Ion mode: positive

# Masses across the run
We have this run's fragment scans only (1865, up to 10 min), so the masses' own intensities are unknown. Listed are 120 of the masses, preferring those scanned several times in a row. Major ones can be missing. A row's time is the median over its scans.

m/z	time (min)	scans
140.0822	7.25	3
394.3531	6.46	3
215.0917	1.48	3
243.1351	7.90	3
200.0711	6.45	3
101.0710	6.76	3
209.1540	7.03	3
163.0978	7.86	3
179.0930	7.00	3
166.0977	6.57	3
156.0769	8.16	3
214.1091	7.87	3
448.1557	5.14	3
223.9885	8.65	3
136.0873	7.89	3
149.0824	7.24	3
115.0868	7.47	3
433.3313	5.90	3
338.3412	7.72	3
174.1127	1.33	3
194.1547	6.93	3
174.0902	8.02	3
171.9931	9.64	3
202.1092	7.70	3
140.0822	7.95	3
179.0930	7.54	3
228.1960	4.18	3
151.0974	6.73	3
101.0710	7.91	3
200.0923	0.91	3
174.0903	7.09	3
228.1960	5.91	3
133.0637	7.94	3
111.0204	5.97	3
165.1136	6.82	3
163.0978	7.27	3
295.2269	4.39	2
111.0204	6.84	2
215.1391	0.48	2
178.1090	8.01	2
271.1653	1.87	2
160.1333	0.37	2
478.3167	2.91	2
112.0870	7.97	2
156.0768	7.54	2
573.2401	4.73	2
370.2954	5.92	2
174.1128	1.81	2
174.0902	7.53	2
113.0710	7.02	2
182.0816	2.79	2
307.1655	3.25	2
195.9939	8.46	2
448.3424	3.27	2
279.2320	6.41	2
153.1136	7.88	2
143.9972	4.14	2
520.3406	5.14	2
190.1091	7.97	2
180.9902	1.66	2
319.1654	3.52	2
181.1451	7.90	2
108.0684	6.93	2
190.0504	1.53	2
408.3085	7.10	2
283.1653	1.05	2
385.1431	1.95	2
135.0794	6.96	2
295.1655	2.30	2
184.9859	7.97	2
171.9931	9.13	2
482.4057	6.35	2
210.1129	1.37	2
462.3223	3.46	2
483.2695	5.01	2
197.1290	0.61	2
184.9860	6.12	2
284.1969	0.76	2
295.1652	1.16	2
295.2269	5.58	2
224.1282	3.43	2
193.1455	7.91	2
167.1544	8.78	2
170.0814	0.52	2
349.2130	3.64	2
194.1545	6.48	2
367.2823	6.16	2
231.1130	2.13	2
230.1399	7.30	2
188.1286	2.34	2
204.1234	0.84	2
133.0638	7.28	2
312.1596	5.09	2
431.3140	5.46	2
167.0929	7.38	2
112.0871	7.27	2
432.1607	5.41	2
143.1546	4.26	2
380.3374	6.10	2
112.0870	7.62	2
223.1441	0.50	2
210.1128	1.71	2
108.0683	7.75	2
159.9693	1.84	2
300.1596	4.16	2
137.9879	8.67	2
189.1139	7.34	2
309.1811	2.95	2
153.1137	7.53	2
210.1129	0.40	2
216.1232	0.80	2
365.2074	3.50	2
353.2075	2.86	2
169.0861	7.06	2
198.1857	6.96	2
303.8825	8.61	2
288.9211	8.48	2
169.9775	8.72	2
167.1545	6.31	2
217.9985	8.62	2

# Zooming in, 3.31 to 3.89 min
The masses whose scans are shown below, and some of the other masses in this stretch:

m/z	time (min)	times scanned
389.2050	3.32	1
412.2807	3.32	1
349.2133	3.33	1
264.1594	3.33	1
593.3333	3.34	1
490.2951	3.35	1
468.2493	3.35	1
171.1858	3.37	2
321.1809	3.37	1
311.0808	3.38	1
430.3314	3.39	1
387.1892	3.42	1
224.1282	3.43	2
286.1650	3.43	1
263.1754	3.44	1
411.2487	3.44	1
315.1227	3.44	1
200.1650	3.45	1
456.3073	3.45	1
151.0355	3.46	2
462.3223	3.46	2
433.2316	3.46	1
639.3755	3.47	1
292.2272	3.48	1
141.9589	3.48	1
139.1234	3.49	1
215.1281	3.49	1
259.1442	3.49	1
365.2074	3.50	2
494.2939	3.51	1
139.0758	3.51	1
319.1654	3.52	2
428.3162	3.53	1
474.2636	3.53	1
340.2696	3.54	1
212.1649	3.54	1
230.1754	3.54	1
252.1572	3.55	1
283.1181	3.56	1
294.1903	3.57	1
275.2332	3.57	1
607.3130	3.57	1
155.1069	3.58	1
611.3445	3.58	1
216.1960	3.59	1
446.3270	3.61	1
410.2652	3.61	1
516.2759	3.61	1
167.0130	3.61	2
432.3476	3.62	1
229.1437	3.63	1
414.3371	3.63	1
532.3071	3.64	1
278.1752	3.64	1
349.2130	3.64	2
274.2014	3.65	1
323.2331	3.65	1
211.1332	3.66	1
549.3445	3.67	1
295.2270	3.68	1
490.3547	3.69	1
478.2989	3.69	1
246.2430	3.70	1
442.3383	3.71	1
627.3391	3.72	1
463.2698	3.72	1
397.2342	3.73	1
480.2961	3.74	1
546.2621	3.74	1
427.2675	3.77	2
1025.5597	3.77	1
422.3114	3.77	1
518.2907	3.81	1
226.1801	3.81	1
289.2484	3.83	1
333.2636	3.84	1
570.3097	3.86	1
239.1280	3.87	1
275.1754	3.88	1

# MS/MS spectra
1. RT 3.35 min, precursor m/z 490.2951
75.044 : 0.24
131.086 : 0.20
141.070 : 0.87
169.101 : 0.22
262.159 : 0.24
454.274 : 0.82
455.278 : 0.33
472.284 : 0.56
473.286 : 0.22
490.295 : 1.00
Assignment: Level 4: C31H40NO4+.
Peaks: 75.044: C3H7O2+ | 131.086: C10H11+ | 141.070: C11H9+ | 169.101: C13H13+ | 262.159: C19H20N+ | 454.274: C31H36NO2+ (loss of 2 H2O) | 472.284: C31H38NO3+ (loss of H2O) | 490.295: C31H40NO4+ precursor

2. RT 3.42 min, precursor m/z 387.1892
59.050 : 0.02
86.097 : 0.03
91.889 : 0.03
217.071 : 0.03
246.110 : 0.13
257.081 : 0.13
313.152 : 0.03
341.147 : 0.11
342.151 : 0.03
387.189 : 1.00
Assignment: Best ion formula, uncertain: C19H28N2NaO5+. This scan alone may not settle the call. (p = 0.69).
Peaks: 59.050: C3H7O+ | 86.097: C5H12N+ | 217.071: C10H12NNaO3+• | 246.110: C12H17NNaO3+ (loss of C7H11NO2) | 313.152: C16H22N2NaO3+ (loss of C3H6O2) | 341.147: C17H22N2NaO4+ (loss of C2H6O) | 387.189: C19H28N2NaO5+ precursor

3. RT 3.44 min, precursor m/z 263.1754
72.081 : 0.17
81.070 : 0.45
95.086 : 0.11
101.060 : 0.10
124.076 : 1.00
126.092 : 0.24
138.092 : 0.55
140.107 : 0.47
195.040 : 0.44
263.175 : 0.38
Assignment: Ion C15H23N2O2+, likely [M+H]+ of C15H22N2O2; structure open. (p = 0.86).
Peaks: 72.081: C4H10N+ (loss of C11H13NO2) | 81.070: C6H9+ (loss of C9H14N2O2) | 95.086: C7H11+ (loss of C8H12N2O2) | 101.060: C5H9O2+ (loss of C10H14N2) | 124.076: C7H10NO+ (loss of C8H13NO) | 126.092: C7H12NO+ (loss of C8H11NO) | 138.092: C8H12NO+ (loss of C7H11NO) | 140.107: C8H14NO+ (loss of C7H9NO) | 263.175: C15H23N2O2+ precursor
Ranked candidates for C15H22N2O2 [M+H]+: Hydrogenated MDI, O=C=NC1CCC(CC2CCC(N=C=O)CC2)CC1: 0.12 | not listed: 0.88

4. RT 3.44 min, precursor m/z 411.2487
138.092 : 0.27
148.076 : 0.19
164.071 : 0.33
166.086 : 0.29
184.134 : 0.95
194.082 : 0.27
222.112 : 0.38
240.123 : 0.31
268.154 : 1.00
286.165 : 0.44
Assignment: Best ion formula, uncertain: C21H35N2O6+. (p = 0.59).
Peaks: 138.092: C8H12NO+ | 148.076: C9H10NO+ | 164.071: C9H10NO2+ | 166.086: C9H12NO2+ | 184.134: C10H18NO2+ | 194.082: C10H12NO3+ | 222.112: C12H16NO3+ (loss of C9H19NO3) | 240.123: C12H18NO4+ (loss of C9H17NO2) | 268.154: C14H22NO4+ (loss of C7H13NO2) | 286.165: C14H24NO5+ (loss of C7H11NO)

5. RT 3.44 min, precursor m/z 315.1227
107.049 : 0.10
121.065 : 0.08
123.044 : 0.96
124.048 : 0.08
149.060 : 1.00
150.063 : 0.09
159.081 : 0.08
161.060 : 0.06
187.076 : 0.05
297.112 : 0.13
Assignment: Ion C18H19O5+, likely [M+H]+ of C18H18O5; structure open. (p = 0.95). Class: Furanoid lignans.
Peaks: 107.049: C7H7O+ | 121.065: C8H9O+ (loss of C10H10O4) | 123.044: C7H7O2+ (loss of C11H12O3) | 149.060: C9H9O2+ (loss of C9H10O3) | 159.081: C11H11O+ (loss of C7H8O4) | 161.060: C10H9O2+ (loss of C8H10O3) | 187.076: C12H11O2+ (loss of C6H8O3) | 297.112: C18H17O4+ (loss of H2O)
Ranked candidates for C18H18O5 [M+H]+: 4-Hydroxyenterolactone, O=C1OCC(Cc2cccc(O)c2)C1Cc1ccc(O)c(O)c1: 0.23 | 4'-Hydroxyenterolactone, O=C1OCC(Cc2ccc(O)c(O)c2)C1Cc1cccc(O)c1: 0.20 | 5-Hydroxyenterolactone, O=C1OCC(Cc2cccc(O)c2)C1Cc1cc(O)cc(O)c1: 0.06 | 2'-Hydroxyenterolactone, O=C1OCC(Cc2cccc(O)c2O)C1Cc1cccc(O)c1: 0.05 | not listed: 0.46

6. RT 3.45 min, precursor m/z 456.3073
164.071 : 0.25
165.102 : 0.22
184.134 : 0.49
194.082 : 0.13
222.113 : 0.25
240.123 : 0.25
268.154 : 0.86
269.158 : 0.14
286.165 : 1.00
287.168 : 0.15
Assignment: Candidate ion formulas, none certain: C23H42N3O6+ 0.57. If right, neutral C23H41N3O6, [M+H]+. Under C23H42N3O6+: assigned product ions: 286.165 C14H24NO5+, 268.154 C14H22NO4+, 240.123 C12H18NO4+, 222.113 C12H16NO3+, 194.082 C10H12NO3+, 184.134 C10H18NO2+, 165.102 C9H13N2O+, 164.071 C9H10NO2+.

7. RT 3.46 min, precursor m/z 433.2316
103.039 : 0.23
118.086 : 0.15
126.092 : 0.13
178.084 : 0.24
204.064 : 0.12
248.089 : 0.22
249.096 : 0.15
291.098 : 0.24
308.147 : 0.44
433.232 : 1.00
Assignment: Ion C21H34N2NaO6+, likely [M+Na]+ of C21H34N2O6; structure open. This scan alone may not settle the call. (p = 0.70).
Peaks: 103.039: C4H7O3+ | 118.086: C5H12NO2+ | 126.092: C7H12NO+ | 178.084: C8H13NNaO2+ | 204.064: C9H11NNaO3+ | 248.089: C11H15NNaO4+ (loss of C10H19NO2) | 308.147: C14H23NNaO5+ (loss of C7H11NO) | 433.232: C21H34N2NaO6+ precursor

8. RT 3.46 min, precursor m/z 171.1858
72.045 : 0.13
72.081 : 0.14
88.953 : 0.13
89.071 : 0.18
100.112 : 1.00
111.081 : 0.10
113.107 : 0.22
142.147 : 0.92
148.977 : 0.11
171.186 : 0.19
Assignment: Ion C10H23N2+, likely [M+H]+ of C10H22N2; structure open. (p = 0.87).
Peaks: 72.081: C4H10N+ (loss of C6H13N) | 100.112: C6H14N+ (loss of C4H9N) | 113.107: C6H13N2+ (loss of C4H10) | 171.186: C10H23N2+ precursor
Ranked candidates for C10H22N2 [M+H]+: N,N,N',N'-tetraethylethene-1,2-diamine, CCN(C=CN(CC)CC)CC: 0.15 | not listed: 0.85

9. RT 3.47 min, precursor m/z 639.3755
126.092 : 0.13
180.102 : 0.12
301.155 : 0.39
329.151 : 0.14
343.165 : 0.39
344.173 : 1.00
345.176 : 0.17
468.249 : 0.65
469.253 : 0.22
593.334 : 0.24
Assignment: Best ion formula, uncertain: C35H51N4O7+. (p = 0.77). Class: Tetrapyrroles and derivatives.
Peaks: 126.092: C7H12NO+ | 180.102: C10H14NO2+ | 301.155: C17H21N2O3+ | 329.151: C18H21N2O4+ | 343.165: C19H23N2O4+ | 344.173: C19H24N2O4+• | 468.249: C26H34N3O5+ (loss of C9H17NO2) | 593.334: C33H45N4O6+ (loss of C2H6O)

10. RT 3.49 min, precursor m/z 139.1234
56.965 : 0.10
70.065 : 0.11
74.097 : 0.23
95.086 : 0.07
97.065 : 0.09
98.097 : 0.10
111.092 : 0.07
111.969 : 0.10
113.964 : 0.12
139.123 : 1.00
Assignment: Best ion formula, uncertain: C8H15N2+. The call may need more than this one scan.

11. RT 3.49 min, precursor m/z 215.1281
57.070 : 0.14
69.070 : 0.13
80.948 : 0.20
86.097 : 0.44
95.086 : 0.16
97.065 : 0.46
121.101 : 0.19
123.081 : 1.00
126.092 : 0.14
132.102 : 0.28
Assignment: Losses from the precursor: C6H10O4 to 69.070. Fragments with one fitting formula: 123.081 C8H11O+, 121.101 C9H13+, 97.065 C6H9O+, 95.086 C7H11+, 86.097 C5H12N+, 69.070 C5H9+, 57.070 C4H9+.

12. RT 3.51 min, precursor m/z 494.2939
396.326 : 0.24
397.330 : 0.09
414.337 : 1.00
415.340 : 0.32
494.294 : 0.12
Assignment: Ion C27H44NO5S+, likely [M+H]+ of C27H43NO5S; structure open. (p = 0.81).
Peaks: 396.326: C27H42NO+ (loss of H2O4S) | 414.337: C27H44NO2+ (loss of SO3) | 494.294: C27H44NO5S+ precursor

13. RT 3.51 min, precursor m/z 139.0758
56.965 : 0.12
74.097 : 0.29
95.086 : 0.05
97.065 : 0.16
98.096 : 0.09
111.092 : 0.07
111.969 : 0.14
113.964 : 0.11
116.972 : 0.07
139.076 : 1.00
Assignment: Losses from the precursor: C2H2O to 97.065, CO2 to 95.086. Fragments with one fitting formula: 97.065 C6H9O+, 95.086 C7H11+, 74.097 C4H12N+.

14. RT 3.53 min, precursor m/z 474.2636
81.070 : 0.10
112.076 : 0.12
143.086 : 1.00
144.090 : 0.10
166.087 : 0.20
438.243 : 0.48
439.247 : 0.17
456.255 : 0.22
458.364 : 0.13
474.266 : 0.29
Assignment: Losses from the precursor: H2O to 456.255, 2 H2O to 438.243. Fragments with one fitting formula: 166.087 C9H12NO2+, 143.086 C11H11+, 112.076 C6H10NO+, 81.070 C6H9+. Candidate ion formulas, none certain: C22H40N3O6S+ 0.37.

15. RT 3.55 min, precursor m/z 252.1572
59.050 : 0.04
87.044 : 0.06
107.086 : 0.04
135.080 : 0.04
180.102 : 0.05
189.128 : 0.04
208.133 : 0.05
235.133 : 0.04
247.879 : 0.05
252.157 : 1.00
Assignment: Best ion formula, uncertain: C12H23NNaO3+. This scan alone may not settle the call. (p = 0.72).
Peaks: 59.050: C3H7O+ (loss of C9H16NNaO2) | 87.044: C4H7O2+ (loss of C8H16NNaO) | 107.086: C8H11+ | 135.080: C9H11O+ | 252.157: C12H23NNaO3+ precursor
Ranked candidates for C12H23NO3 [M+Na]+: Icaridin, CCC(C)OC(=O)N1CCCCC1CCO: 0.21 | not listed: 0.79

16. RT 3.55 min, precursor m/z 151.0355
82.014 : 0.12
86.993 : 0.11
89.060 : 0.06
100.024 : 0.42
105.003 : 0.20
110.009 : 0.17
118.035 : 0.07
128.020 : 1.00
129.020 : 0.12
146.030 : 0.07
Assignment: Likely magnesium adduct ion: MgC5H7N2O2+. (p = 0.79)

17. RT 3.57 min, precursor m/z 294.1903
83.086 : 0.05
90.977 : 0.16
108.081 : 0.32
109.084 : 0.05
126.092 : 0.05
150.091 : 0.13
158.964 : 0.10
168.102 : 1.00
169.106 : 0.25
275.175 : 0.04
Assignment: Fragments with one fitting formula: 150.091 C9H12NO+, 108.081 C7H10N+.

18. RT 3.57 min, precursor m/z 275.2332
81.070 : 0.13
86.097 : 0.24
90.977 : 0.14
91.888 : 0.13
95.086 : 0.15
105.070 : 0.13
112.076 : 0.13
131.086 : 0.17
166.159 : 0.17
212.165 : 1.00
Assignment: Best ion formula, uncertain: C14H31N2O3+. This scan alone may not settle the call. (p = 0.84).
Peaks: 81.070: C6H9+ | 86.097: C5H12N+ (loss of C9H19NO3) | 95.086: C7H11+ | 105.070: C8H9+ | 112.076: C6H10NO+ | 131.086: C10H11+ | 166.159: C11H20N+ | 212.165: C12H22NO2+

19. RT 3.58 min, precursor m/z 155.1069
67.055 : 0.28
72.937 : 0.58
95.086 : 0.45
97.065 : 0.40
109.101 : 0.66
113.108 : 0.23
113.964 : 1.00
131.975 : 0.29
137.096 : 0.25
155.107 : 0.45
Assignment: Losses from the precursor: H2O to 137.096, CH2O2 to 109.101, C2H4O2 to 95.086. Fragments with one fitting formula: 137.096 C9H13O+, 113.108 C6H13N2+, 109.101 C8H13+, 97.065 C6H9O+, 95.086 C7H11+, 67.055 C5H7+.

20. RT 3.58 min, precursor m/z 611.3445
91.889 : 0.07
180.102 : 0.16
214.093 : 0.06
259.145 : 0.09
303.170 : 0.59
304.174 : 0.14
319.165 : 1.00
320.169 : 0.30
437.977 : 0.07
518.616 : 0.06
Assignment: Ion C33H47N4O7+, likely [M+H]+ of C33H46N4O7; structure open. (p = 0.80).
Peaks: 180.102: C10H14NO2+ | 214.093: C6H16NO7+ | 259.145: C15H19N2O2+ | 303.170: C17H23N2O3+ | 319.165: C17H23N2O4+

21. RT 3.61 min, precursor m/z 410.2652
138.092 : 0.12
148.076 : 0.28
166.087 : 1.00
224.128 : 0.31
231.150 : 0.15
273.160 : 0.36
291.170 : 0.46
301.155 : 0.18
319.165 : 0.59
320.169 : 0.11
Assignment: Best ion formula, uncertain: C21H36N3O5+. (p = 0.59).
Peaks: 138.092: C8H12NO+ | 148.076: C9H10NO+ | 166.087: C9H12NO2+ | 224.128: C12H18NO3+ (loss of C9H18N2O2) | 231.150: C14H19N2O+ (loss of C7H17NO4) | 291.170: C16H23N2O3+ (loss of C5H13NO2)

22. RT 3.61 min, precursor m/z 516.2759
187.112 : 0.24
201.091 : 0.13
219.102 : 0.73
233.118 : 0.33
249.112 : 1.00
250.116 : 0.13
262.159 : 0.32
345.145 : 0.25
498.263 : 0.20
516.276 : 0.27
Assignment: Ion C27H43NNaO5S+, likely [M+Na]+ of C27H43NO5S; structure open. This ion alone may not settle the call. (p = 0.73).
Peaks: 187.112: C13H15O+ | 201.091: C13H13O2+ | 219.102: C13H15O3+ | 233.118: C14H17O3+ | 249.112: C14H17O4+ | 262.159: C19H20N+ | 516.276: C27H43NNaO5S+ precursor

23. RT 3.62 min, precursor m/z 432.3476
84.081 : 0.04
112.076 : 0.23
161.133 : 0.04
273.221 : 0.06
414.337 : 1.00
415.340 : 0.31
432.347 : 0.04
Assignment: [M+H]+ of C27H45NO3; a weak lead is CC1CNC2C(C)C3C(CC4C5CCC6CC(O)CCC6(C)C5CCC43C)OC2(O)C1 or something close to it. (p = 0.51). Class: Steroids and steroid derivatives.
Peaks: 112.076: C6H10NO+ | 273.221: C19H29O+ (loss of C8H17NO2) | 414.337: C27H44NO2+ (loss of H2O) | 432.347: C27H46NO3+ precursor
Ranked candidates for C27H45NO3 [M+H]+: CC1CNC2C(C)C3C(CC4C5CCC6CC(O)CCC6(C)C5CCC43C)OC2(O)C1: 0.35 | CC1CNC2(CC1O)OC1CC3C4CCC5CC(O)CCC5(C)C4CCC3(C)C1C2C: 0.06 | Peimine, CC1CCC2N(C1)CC1C3CC4C(CC(O)C5CC(O)CCC54C)C3CCC1C2(C)O: 0.03 | not listed: 0.56

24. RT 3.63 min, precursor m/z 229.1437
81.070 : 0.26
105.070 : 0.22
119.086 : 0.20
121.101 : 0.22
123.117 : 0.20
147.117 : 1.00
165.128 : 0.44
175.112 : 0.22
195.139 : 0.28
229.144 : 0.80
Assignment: C12H20O4, [M+H]+: FA 12:2;O2 or an isomer (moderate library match).
Peaks: 81.070: C6H9+ (loss of C6H12O4) | 105.070: C8H9+ | 119.086: C9H11+ | 121.101: C9H13+ (loss of C3H8O4) | 123.117: C9H15+ (loss of C3H6O4) | 147.117: C11H15+ | 165.128: C11H17O+ (loss of CH2O2 + H2O) | 175.112: C12H15O+ (loss of 3 H2O) | 229.144: C12H21O4+ precursor

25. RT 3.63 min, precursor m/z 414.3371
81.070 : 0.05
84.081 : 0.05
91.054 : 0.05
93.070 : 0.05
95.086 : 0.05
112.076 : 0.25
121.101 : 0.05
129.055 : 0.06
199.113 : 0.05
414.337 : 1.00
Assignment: Best ion formula, uncertain: C27H44NO2+. (p = 0.82).
Peaks: 81.070: C6H9+ | 84.081: C5H10N+ | 91.054: C7H7+ | 93.070: C7H9+ | 95.086: C7H11+ | 112.076: C6H10NO+ | 121.101: C9H13+ | 199.113: C14H15O+ | 414.337: C27H44NO2+ precursor
Ranked candidates: CC(C)CCC1OC2CC3C4CCC5=CC(=O)C(N)CC5(C)C4CCC3(C)C2C1C as [M+H]+: 0.15 | CC(C)CCCC(C)C1CCC2C3CC(=O)C4=CC(=NO)CCC4(C)C3CCC12C as [M+H]+: 0.11 | CC(C)CCCC(C)C1CCC2C3CC(=O)C4=CNC(=O)CCC4(C)C3CCC12C as [M+H]+: 0.07 | CC(C)CCC1OC2CC3C4CCC5=CC(=O)CC(N)C5(C)C4CCC3(C)C2C1C as [M+H]+: 0.05 | CC(C)CCCC(C)C1CCC2C3CC(=NO)C4=CC(O)C(O)CC4(C)C3CCC12C as [M+H-H2O]+: 0.03 | not listed: 0.59

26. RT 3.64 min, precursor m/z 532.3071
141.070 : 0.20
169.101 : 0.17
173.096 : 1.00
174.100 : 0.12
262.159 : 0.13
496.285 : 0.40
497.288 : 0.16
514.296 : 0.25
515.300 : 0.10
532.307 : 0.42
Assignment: Losses from the precursor: H2O to 514.296. Candidate ion formulas, none certain: C33H42NO5+ 0.80. Under C33H42NO5+: fragment formulas: 514.296 C33H40NO4+, 496.285 C33H38NO3+, 262.159 C19H20N+, 173.096 C12H13O+, 169.101 C13H13+, 141.070 C11H9+.

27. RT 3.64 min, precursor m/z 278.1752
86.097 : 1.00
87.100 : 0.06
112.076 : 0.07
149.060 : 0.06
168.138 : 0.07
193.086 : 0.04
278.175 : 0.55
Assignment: Composition C16H24NO3+; not identified further. (p = 1.00). Class: Piperidines.
Peaks: 86.097: C5H12N+ (loss of C11H12O3) | 112.076: C6H10NO+ (loss of C10H14O2) | 149.060: C9H9O2+ (loss of C7H15NO) | 168.138: C10H18NO+ (loss of C6H6O2) | 278.175: C16H24NO3+ precursor

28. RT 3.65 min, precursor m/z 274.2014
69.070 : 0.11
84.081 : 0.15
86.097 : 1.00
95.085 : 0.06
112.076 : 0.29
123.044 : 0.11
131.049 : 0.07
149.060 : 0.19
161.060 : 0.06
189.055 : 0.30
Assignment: Best ion formula, uncertain: C14H28NO4+. This scan alone may not settle the call. (p = 0.78).
Peaks: 69.070: C5H9+ | 84.081: C5H10N+ (loss of C9H18O4) | 86.097: C5H12N+ (loss of C9H16O4) | 95.085: C7H11+ (loss of C7H17NO4) | 112.076: C6H10NO+ (loss of C8H18O3) | 123.044: C7H7O2+ | 131.049: C9H7O+ | 149.060: C9H9O2+

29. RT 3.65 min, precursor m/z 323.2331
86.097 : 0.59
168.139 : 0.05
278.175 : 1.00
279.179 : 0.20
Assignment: Losses from the precursor: C2H7N to 278.175. Candidate ion formulas, none certain: C18H31N2O3+ 0.89. If right, neutral C18H30N2O3, [M+H]+. Under C18H31N2O3+: assigned product ions: 278.175 C16H24NO3+, 168.139 C10H18NO+, 86.097 C5H12N+.

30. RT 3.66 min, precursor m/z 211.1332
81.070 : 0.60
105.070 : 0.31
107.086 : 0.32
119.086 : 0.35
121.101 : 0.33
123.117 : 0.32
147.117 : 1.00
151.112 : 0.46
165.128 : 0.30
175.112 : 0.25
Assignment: Appears at about the same time as scan 24, and together they fit one molecule, C12H20O4, as [M+H]+ there and [M+H-H2O]+ here. Going by this scan only: Losses from the precursor: 2 H2O to 175.112, CH2O2 to 165.128, C2H4O2 to 151.112, CH2O2 + H2O to 147.117. Fragments with one fitting formula: 165.128 C11H17O+, 151.112 C10H15O+, 147.117 C11H15+, 123.117 C9H15+, 121.101 C9H13+, 119.086 C9H11+, 107.086 C8H11+, 105.070 C8H9+, 81.070 C6H9+.

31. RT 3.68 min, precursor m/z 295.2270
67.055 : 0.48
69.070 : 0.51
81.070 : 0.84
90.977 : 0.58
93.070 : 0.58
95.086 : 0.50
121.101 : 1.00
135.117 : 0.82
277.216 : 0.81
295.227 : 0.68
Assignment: Composition C18H31O3+; not identified further. (p = 1.00).
Peaks: 67.055: C5H7+ | 69.070: C5H9+ | 81.070: C6H9+ | 93.070: C7H9+ | 95.086: C7H11+ | 121.101: C9H13+ (loss of C9H18O3) | 135.117: C10H15+ (loss of C8H16O3) | 277.216: C18H29O2+ (loss of H2O) | 295.227: C18H31O3+ precursor

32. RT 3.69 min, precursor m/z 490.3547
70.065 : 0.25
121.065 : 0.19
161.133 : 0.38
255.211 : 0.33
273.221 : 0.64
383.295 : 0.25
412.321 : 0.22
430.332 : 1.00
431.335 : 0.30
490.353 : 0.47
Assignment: Ion C29H48NO5+, likely [M+H]+ of C29H47NO5; structure open. (p = 0.91).
Peaks: 70.065: C4H8N+ | 121.065: C8H9O+ | 161.133: C12H17+ | 255.211: C19H27+ | 273.221: C19H29O+ | 383.295: C26H39O2+ (loss of C3H9NO3) | 412.321: C27H42NO2+ (loss of C2H6O3) | 430.332: C27H44NO3+ (loss of C2H4O2) | 490.353: C29H48NO5+ precursor
Ranked candidates for C29H47NO5 [M+H]+: CC(=O)OC1CC(CO)CNC12OC1CC3C4CCC5CC(O)CCC5(C)C4CCC3(C)C1C2C (in silico): 0.15 | CC(=O)OC1CCC2(C)C(CCC3C2CCC2(C)C3CC3OC4(NCC(CO)CC4O)C(C)C32)C1 (in silico): 0.03 | not listed: 0.82

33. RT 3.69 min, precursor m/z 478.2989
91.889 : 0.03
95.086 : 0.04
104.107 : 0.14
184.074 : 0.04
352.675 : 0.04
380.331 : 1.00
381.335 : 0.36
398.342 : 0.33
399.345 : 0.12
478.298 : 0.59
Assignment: Best ion formula, uncertain: C27H44NO4S+. (p = 0.63).
Peaks: 104.107: C5H14NO+ | 380.331: C27H42N+ (loss of H2O4S) | 398.342: C27H44NO+ (loss of SO3) | 478.298: C27H44NO4S+ precursor

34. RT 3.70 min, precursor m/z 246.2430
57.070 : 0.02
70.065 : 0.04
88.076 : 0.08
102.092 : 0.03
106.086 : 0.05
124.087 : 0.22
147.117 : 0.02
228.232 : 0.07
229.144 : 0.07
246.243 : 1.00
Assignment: Composition C14H32NO2+; not identified further.

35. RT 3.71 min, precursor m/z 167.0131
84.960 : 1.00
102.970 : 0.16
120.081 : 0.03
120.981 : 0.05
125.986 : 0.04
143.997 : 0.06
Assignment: Likely inorganic or metal-containing ion. (p = 0.80)

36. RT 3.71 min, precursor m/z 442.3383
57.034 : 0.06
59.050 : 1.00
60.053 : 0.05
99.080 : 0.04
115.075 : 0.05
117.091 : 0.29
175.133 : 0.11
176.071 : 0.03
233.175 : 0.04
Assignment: Likely PPG (7), CC(O)COC(C)COC(C)COC(C)COC(C)COC(C)COC(C)CO (C21H44O8, [M+NH4]+). (p = 0.83). Class: Organooxygen compounds.
Peaks: 57.034: C3H5O+ | 59.050: C3H7O+ | 99.080: C6H11O+ | 115.075: C6H11O2+ | 117.091: C6H13O2+ | 175.133: C9H19O3+ | 233.175: C12H25O4+
Ranked candidates for C21H44O8 [M+NH4]+: PPG (7), CC(O)COC(C)COC(C)COC(C)COC(C)COC(C)COC(C)CO: 0.83 | CC(O)COCC(C)OCC(C)OCC(C)OCC(C)OCC(C)OCC(C)O: 0.03 | not listed: 0.14

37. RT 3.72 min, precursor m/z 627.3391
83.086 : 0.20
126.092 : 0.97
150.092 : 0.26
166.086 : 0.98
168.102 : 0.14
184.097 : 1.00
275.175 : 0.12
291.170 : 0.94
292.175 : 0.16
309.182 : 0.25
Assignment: Ion C33H47N4O8+, likely [M+H]+ of C33H46N4O8; structure open. (p = 0.81). Class: Tetrapyrroles and derivatives.
Peaks: 83.086: C6H11+ | 126.092: C7H12NO+ | 150.092: C9H12NO+ | 166.086: C9H12NO2+ | 168.102: C9H14NO2+ | 184.097: C9H14NO3+ | 275.175: C16H23N2O2+ | 291.170: C16H23N2O3+ | 309.182: C16H25N2O4+

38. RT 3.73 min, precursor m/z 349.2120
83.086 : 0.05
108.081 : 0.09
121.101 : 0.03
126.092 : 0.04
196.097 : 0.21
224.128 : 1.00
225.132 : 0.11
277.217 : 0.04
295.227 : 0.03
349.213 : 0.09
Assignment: Fragments with one fitting formula: 108.081 C7H10N+. Candidate ion formulas, none certain: C19H29N2O4+ 0.46.

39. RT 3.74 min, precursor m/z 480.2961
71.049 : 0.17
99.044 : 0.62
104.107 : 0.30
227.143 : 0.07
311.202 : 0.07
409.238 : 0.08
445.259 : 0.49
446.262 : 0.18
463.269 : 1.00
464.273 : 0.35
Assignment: Composition C26H42NO7+; not identified further. (p = 1.00).
Peaks: 71.049: C4H7O+ | 99.044: C5H7O2+ | 227.143: C16H19O+ | 409.238: C26H33O4+ | 445.259: C26H37O6+ (loss of H2O + NH3) | 463.269: C26H39O7+ (loss of NH3)

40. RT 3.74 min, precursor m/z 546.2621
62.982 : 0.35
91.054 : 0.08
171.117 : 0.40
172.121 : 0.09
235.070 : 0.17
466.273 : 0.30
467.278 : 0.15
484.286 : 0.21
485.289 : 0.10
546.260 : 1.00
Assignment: Fragments with one fitting formula: 171.117 C13H15+, 91.054 C7H7+.

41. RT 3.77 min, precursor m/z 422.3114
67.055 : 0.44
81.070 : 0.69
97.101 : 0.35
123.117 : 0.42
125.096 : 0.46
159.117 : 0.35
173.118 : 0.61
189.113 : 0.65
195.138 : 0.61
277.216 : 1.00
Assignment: Probably MG 18:1;O3, C21H40O7, as [M+NH4]+. (p = 0.84).
Peaks: 67.055: C5H7+ | 81.070: C6H9+ | 97.101: C7H13+ | 123.117: C9H15+ | 125.096: C8H13O+ | 159.117: C12H15+ | 173.118: C9H17O3+ | 189.113: C9H17O4+ | 195.138: C12H19O2+ | 277.216: C18H29O2+

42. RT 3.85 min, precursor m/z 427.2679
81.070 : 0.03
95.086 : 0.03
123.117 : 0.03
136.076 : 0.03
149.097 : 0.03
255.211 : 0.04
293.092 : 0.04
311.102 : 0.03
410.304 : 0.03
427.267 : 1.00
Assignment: Comes out with scan 41, and the two masses fit one molecule, C21H40O7, as [M+NH4]+ there and [M+Na]+ here. The ion is then C21H40NaO7+.
Peaks: 81.070: C6H9+ | 95.086: C7H11+ | 123.117: C9H15+ | 149.097: C10H13O+ | 255.211: C19H27+ | 427.267: C21H40NaO7+ precursor

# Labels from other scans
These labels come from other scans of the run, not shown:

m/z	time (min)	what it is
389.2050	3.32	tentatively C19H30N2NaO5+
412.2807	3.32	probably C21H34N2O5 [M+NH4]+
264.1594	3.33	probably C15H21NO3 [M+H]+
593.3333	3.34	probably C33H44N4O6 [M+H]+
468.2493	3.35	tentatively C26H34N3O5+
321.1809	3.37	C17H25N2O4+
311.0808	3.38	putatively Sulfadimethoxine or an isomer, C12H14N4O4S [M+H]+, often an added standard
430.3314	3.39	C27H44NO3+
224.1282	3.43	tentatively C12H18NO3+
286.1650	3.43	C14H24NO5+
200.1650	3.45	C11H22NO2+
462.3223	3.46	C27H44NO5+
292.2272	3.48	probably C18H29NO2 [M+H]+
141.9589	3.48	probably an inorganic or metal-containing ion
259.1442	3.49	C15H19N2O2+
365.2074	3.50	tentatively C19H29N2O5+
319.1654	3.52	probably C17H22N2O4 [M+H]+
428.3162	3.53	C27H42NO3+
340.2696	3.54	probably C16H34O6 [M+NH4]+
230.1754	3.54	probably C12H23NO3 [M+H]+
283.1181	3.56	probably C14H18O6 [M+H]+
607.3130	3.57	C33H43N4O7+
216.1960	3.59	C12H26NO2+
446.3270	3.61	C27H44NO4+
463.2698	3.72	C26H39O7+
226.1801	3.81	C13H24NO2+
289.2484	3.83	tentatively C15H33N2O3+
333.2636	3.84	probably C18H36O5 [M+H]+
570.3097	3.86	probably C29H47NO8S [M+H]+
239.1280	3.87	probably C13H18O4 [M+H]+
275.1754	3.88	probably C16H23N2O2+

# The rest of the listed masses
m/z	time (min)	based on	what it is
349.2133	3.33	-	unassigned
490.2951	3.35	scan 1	C31H40NO4+
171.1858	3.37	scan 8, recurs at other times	probably C10H22N2 [M+H]+ (perhaps background, or a peak's tail)
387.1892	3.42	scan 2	tentatively C19H28N2NaO5+
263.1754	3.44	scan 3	probably C15H22N2O2 [M+H]+
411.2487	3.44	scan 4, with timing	probably [M+H]+ of the molecule that gives 433.2316 (C21H34N2O6)
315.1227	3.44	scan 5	probably C18H18O5 [M+H]+
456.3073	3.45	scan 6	unassigned
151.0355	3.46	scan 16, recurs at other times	probably a magnesium adduct ion (perhaps background, or a peak's tail)
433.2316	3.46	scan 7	probably C21H34N2O6 [M+Na]+
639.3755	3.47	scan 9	tentatively C35H51N4O7+
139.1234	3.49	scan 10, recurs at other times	tentatively C8H15N2+ (perhaps background, or a peak's tail)
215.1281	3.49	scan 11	unassigned
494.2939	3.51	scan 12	probably C27H43NO5S [M+H]+
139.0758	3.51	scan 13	unassigned
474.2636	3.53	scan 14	unassigned
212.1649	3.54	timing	probably [M+H-H2O]+ of the molecule that gives 230.1754 (C12H23NO3)
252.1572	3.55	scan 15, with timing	probably [M+Na]+ of the molecule that gives 230.1754 (C12H23NO3)
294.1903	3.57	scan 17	unassigned
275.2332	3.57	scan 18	tentatively C14H31N2O3+
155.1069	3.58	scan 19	unassigned
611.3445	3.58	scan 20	probably C33H46N4O7 [M+H]+
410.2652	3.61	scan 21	tentatively C21H36N3O5+
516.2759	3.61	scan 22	probably C27H43NO5S [M+Na]+
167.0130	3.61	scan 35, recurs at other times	probably an inorganic or metal-containing ion (perhaps background, or a peak's tail)
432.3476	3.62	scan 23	tentatively CC1CNC2C(C)C3C(CC4C5CCC6CC(O)CCC6(C)C5CCC43C)OC2(O)C1 or an isomer, C27H45NO3 [M+H]+
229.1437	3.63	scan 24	tentatively FA 12:2;O2 or an isomer, C12H20O4 [M+H]+
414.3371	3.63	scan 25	tentatively C27H44NO2+
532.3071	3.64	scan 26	unassigned
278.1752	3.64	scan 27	C16H24NO3+
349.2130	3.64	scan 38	unassigned
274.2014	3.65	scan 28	tentatively C14H28NO4+
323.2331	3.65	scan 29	unassigned
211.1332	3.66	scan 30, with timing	probably [M+H-H2O]+ of the molecule that gives 229.1437 (tentatively FA 12:2;O2 or an isomer)
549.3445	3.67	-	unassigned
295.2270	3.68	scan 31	C18H31O3+
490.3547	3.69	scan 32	probably C29H47NO5 [M+H]+
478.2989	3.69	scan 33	tentatively C27H44NO4S+
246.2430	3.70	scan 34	probably C14H32NO2+
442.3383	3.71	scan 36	likely PPG (7), C21H44O8 [M+NH4]+, usually a lab contaminant
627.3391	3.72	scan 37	probably C33H46N4O8 [M+H]+
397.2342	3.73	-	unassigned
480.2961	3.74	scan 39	C26H42NO7+
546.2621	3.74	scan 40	unassigned
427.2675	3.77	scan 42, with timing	probably [M+Na]+ of the molecule that gives 422.3114 (likely MG 18:1;O3)
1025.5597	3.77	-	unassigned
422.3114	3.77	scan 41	likely MG 18:1;O3, C21H40O7 [M+NH4]+
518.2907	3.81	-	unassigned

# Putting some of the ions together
- At 3.46 min, 2 masses probably come from one molecule, C21H34N2O6: 433.2316 [M+Na]+ and 411.2487 [M+H]+.
- At 3.54 min, 3 masses probably come from one molecule, C12H23NO3: 230.1754 [M+H]+, 252.1572 [M+Na]+ and 212.1649 [M+H-H2O]+.
- At 3.63 min, 2 masses probably come from one molecule, tentatively FA 12:2;O2 or an isomer (C12H20O4): 229.1437 [M+H]+ and 211.1332 [M+H-H2O]+.
- At 3.77 min, 2 masses probably come from one molecule, likely MG 18:1;O3 (C21H40O7): 422.3114 [M+NH4]+ and 427.2675 [M+Na]+.